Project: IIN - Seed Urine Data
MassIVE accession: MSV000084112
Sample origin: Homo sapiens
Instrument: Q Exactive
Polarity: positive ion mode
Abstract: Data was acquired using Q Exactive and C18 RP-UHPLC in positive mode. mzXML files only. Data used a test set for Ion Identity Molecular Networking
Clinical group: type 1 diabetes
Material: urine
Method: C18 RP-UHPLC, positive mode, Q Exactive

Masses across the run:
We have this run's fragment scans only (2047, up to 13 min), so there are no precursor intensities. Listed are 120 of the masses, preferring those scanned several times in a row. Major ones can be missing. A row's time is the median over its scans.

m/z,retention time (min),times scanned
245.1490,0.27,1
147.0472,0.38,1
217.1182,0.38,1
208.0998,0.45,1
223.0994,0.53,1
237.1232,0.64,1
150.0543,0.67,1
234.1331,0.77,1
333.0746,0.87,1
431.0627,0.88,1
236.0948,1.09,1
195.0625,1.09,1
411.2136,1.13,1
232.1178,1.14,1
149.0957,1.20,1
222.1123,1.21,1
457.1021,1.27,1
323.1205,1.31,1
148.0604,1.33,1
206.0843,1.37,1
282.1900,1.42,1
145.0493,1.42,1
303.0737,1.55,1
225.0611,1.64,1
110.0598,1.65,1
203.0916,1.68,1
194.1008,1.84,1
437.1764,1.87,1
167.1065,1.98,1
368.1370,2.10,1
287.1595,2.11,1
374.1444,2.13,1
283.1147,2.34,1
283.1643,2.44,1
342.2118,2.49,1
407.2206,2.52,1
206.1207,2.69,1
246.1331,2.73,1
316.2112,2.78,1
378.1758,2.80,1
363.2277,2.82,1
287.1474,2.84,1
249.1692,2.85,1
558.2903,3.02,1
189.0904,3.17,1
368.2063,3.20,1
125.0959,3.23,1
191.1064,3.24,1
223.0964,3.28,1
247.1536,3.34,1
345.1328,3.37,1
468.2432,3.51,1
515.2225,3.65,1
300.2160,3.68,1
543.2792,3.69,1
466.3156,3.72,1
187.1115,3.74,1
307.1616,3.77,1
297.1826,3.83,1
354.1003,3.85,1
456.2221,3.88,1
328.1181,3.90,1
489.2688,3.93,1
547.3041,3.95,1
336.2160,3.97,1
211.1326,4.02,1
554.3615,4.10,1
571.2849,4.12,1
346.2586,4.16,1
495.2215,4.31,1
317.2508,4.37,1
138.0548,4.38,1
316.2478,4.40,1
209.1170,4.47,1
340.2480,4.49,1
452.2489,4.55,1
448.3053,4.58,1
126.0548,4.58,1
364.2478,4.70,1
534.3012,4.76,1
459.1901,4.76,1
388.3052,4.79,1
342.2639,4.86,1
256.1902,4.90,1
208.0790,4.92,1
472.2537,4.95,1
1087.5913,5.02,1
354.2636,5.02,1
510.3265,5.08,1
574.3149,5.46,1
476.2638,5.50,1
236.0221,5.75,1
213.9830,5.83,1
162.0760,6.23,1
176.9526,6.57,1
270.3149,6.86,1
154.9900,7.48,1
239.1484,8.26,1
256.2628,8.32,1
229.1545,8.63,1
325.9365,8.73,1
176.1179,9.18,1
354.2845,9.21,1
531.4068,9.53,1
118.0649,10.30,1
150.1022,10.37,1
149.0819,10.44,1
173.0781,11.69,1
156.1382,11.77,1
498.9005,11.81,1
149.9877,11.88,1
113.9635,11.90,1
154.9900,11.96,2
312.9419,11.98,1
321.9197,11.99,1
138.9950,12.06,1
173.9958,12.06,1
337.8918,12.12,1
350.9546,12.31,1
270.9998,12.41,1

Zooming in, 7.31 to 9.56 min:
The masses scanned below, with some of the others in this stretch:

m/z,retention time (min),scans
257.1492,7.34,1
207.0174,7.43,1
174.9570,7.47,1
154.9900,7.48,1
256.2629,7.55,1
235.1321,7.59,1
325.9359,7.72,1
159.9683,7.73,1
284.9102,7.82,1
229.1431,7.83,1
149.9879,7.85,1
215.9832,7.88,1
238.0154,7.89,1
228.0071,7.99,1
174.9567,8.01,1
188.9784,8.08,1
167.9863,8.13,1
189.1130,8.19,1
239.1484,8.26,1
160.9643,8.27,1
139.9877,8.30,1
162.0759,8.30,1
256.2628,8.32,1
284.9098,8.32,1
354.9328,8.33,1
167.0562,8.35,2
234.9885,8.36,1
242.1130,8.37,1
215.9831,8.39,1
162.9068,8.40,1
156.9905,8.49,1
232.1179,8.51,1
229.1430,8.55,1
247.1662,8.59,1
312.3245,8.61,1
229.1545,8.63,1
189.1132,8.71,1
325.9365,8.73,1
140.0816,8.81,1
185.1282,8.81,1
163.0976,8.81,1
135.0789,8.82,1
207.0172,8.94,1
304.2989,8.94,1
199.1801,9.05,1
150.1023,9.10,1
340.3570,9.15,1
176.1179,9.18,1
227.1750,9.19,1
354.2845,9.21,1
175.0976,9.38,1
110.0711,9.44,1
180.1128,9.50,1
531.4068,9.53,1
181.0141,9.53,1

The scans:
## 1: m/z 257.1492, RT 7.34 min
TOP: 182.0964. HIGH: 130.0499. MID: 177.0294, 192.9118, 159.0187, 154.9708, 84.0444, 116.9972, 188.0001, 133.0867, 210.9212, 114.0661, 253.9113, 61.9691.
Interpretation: By mass alone: 130.0499 C5H8NO3+, 84.0444 C4H6NO+.

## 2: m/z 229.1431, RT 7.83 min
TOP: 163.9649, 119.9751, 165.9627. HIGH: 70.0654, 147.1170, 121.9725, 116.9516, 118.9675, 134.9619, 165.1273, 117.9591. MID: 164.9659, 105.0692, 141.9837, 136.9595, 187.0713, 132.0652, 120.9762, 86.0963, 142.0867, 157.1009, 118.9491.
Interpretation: Precursor loses CH2O2 + H2O to 165.1273. By mass alone: 165.1273 C11H17O+, 86.0963 C5H12N+, 70.0654 C4H8N+. Commonly read as 70.0654 (proline immonium), though other structures fit.

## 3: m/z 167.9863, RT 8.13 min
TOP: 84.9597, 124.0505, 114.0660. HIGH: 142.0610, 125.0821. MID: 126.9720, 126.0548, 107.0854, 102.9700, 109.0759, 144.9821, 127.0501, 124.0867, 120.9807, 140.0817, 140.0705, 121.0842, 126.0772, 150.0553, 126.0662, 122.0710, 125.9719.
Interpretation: Not annotated.

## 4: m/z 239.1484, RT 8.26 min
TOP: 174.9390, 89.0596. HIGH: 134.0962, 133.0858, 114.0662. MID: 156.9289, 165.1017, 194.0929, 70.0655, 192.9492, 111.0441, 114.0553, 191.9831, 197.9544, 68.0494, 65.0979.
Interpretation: By mass alone: 134.0962 C9H12N+, 133.0858 C6H13O3+, 114.0662 C4H8N3O+, 114.0553 C5H8NO2+, 89.0596 C4H9O2+, 70.0655 C4H8N+, 68.0494 C4H6N+. Commonly read as 133.0858 (polyethylene glycol unit), 89.0596 (polyethylene glycol unit), though other structures fit.

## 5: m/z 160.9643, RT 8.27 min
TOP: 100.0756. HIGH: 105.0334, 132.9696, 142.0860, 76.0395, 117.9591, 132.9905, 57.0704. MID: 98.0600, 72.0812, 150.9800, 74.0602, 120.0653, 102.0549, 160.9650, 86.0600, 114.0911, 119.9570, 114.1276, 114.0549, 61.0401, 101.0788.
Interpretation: Precursor loses CO to 132.9696, HNCO to 117.9591.

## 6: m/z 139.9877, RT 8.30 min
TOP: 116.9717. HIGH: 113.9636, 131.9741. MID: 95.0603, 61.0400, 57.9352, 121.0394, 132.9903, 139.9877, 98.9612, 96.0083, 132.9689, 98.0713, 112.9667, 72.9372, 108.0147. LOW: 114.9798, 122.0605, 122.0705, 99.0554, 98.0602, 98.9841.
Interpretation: Reads as inorganic or metal-containing ion.

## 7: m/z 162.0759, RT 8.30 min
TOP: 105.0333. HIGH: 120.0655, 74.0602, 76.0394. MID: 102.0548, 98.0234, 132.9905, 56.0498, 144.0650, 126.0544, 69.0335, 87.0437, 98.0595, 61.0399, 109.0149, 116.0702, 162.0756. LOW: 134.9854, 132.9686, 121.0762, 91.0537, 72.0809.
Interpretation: Likely formula C6H11NO4 ([M+H]+, ion C6H12NO4+).
Ranked candidates for C6H11NO4 [M+H]+:
  0.06 N-acetyl-threonine, CC(=O)NC(C(=O)O)C(C)O
  0.04 3-hydroxybutyroyl glycine, CC(O)CC(=O)NCC(=O)O
  0.90 none of these
Peak formulas, by exact mass:
  162.0756: C6H12NO4+ precursor
  144.0650: C6H10NO3+
  126.0544: C6H8NO2+
  120.0655: C4H10NO3+
  116.0702: C5H10NO2+
  102.0548: C4H8NO2+
  98.0595: C5H8NO+
  98.0234: C4H4NO2+
  87.0437: C4H7O2+
  76.0394: C2H6NO2+
  74.0602: C3H8NO+
  69.0335: C4H5O+
  56.0498: C3H6N+

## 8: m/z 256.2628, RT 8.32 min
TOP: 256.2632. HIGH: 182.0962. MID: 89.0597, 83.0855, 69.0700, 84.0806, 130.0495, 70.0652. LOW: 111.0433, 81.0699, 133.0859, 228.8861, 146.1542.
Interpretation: Best ion formula, uncertain: C16H34NO+. A better scan would help confirm this.

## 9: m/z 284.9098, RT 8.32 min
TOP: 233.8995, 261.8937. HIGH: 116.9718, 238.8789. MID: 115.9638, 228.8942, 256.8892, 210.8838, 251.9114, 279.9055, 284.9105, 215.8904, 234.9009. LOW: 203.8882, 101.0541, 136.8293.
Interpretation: Reads as inorganic or metal-containing ion.

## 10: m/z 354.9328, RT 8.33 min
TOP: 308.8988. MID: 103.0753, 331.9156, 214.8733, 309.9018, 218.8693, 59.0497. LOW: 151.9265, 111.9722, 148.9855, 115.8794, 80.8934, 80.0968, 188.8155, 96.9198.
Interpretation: Reads as inorganic or metal-containing ion.

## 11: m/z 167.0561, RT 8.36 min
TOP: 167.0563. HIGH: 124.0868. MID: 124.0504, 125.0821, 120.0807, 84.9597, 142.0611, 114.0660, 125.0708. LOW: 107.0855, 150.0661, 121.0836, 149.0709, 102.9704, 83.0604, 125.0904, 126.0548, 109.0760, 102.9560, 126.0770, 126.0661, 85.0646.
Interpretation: Likely formula C6H6N4O2 ([M+H]+, ion C6H7N4O2+).

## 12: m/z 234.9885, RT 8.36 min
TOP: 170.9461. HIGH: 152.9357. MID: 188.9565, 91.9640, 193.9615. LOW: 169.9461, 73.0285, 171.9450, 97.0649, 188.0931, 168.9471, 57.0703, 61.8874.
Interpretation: Reads as inorganic or metal-containing ion.

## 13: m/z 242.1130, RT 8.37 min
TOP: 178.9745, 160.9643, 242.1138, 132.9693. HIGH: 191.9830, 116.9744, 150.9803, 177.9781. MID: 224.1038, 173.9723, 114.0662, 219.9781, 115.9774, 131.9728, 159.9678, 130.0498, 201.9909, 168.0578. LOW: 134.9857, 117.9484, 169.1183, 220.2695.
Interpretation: Reads as inorganic or metal-containing ion.

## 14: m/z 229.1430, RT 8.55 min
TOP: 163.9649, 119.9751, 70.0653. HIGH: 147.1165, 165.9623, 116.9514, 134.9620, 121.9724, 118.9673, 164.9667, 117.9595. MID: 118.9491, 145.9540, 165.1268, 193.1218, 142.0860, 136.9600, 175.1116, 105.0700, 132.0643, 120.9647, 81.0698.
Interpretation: Precursor loses 2 H2O to 193.1218, CH2O2 + H2O to 165.1268. By mass alone: 81.0698 C6H9+, 70.0653 C4H8N+. Commonly read as 70.0653 (proline immonium), though other structures fit.

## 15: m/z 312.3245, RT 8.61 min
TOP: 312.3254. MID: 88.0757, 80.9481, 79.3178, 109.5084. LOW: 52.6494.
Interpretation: Best ion formula, uncertain: C20H42NO+. A better scan would help confirm this.

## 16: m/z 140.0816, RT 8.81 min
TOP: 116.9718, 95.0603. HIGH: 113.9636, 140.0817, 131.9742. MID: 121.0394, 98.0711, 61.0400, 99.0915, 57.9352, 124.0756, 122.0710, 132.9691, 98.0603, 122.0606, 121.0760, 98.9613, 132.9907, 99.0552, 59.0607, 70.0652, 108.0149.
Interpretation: Best ion formula, uncertain: C6H10N3O+. The call may need more than this one scan.

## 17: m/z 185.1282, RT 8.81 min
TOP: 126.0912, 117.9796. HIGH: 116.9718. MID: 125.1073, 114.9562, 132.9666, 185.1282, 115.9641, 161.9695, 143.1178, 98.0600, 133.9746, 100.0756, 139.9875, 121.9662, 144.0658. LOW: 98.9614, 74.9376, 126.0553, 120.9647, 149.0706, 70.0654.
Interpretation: [M+H]+ of C9H16N2O2; best candidate, uncertain: N-[3-(2-oxopyrrolidin-1-yl)propyl]acetamide, CC(=O)NCCCN1CCCC1=O. Some main peaks are unassigned, so the spectrum may be mixed.

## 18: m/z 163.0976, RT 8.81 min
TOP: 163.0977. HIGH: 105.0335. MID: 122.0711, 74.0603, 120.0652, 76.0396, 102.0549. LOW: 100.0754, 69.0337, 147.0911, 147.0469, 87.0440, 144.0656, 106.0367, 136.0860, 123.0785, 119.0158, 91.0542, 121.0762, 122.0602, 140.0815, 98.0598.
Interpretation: Best ion formula, uncertain: C8H11N4+. The call may need more than this one scan.

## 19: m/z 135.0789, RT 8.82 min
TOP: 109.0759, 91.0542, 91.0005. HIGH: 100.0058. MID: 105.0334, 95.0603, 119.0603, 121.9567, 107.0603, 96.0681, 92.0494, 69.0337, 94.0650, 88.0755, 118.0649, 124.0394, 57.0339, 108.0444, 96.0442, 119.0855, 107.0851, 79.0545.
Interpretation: By mass alone: 119.0855 C9H11+, 119.0603 C7H7N2+, 107.0851 C8H11+, 107.0603 C6H7N2+, 95.0603 C5H7N2+, 94.0650 C6H8N+, 92.0494 C6H6N+, 91.0542 C7H7+, 79.0545 C6H7+, 69.0337 C4H5O+, 57.0339 C3H5O+. Commonly read as 91.0542 (benzyl or tropylium), though other structures fit.

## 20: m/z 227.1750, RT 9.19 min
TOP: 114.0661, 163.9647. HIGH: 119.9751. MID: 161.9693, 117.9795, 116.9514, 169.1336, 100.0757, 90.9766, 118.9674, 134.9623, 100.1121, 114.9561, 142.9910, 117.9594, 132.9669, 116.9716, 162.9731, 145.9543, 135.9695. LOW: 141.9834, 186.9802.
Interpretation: Best ion formula, uncertain: C12H23N2O2+. Some main peaks are unassigned, so the spectrum may be mixed.

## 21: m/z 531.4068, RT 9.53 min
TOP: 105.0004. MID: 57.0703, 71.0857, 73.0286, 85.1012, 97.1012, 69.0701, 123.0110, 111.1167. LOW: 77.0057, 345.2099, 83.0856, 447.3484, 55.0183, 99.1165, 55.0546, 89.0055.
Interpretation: Likely CCCCCCCCCCCCOC(=O)CCSCCC(=O)OCCCCCCC(O)CCCCC or a close isomer (C30H58O5S, [M+H]+). Class: Carboxylic acids and derivatives.
Peak formulas, by exact mass:
  345.2099: C18H33O4S+
  123.0110: C3H7O3S+
  111.1167: C8H15+
  105.0004: C3H5O2S+
  97.1012: C7H13+
  85.1012: C6H13+
  83.0856: C6H11+
  77.0057: C2H5OS+
  73.0286: C3H5O2+
  71.0857: C5H11+
  69.0701: C5H9+
  57.0703: C4H9+

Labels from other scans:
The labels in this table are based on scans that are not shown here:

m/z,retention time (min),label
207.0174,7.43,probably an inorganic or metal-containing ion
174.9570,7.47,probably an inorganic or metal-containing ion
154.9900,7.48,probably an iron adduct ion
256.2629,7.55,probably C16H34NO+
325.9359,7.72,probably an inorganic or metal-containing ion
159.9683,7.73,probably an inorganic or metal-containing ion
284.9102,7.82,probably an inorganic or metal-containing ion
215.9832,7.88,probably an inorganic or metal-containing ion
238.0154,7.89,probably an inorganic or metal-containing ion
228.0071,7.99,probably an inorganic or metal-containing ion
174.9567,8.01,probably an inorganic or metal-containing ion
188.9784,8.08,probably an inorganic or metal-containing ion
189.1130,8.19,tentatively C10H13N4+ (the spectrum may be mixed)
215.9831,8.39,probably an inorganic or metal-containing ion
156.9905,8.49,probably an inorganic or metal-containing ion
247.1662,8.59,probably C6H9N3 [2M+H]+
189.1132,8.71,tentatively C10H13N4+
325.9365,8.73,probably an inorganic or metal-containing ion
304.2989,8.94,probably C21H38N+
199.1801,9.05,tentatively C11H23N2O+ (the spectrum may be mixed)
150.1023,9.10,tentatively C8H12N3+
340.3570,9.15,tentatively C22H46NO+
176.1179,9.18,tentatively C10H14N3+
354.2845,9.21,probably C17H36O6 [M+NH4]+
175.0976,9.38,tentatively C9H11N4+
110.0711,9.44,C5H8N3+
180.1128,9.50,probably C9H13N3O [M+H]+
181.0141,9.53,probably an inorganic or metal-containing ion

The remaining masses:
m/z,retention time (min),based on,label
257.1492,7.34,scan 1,unknown
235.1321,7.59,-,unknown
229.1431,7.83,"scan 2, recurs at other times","unknown (perhaps background, or a peak's tail)"
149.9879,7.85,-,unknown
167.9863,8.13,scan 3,unknown
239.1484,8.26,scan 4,unknown
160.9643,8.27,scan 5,unknown
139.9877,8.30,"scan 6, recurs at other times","probably an inorganic or metal-containing ion (perhaps background, or a peak's tail)"
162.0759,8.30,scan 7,probably C6H11NO4 [M+H]+
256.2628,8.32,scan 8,tentatively C16H34NO+
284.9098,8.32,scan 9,probably an inorganic or metal-containing ion
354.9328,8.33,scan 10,probably an inorganic or metal-containing ion
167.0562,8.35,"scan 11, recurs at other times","probably C6H6N4O2 [M+H]+ (perhaps background, or a peak's tail)"
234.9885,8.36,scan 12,probably an inorganic or metal-containing ion
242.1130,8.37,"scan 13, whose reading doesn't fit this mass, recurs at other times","unknown (perhaps background, or a peak's tail)"
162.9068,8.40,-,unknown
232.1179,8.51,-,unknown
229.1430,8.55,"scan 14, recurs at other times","unknown (perhaps background, or a peak's tail)"
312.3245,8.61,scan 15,tentatively C20H42NO+
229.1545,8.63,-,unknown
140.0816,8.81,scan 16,tentatively C6H10N3O+
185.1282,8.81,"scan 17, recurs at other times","tentatively N-[3-(2-oxopyrrolidin-1-yl)propyl]acetamide, C9H16N2O2 [M+H]+ (the spectrum may be mixed) (perhaps background, or a peak's tail)"
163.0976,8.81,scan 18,tentatively C8H11N4+
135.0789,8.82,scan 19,unknown
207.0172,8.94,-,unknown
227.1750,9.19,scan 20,tentatively C12H23N2O2+ (the spectrum may be mixed)
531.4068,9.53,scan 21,"likely CCCCCCCCCCCCOC(=O)CCSCCC(=O)OCCCCCCC(O)CCCCC or an isomer, C30H58O5S [M+H]+, usually a lab contaminant"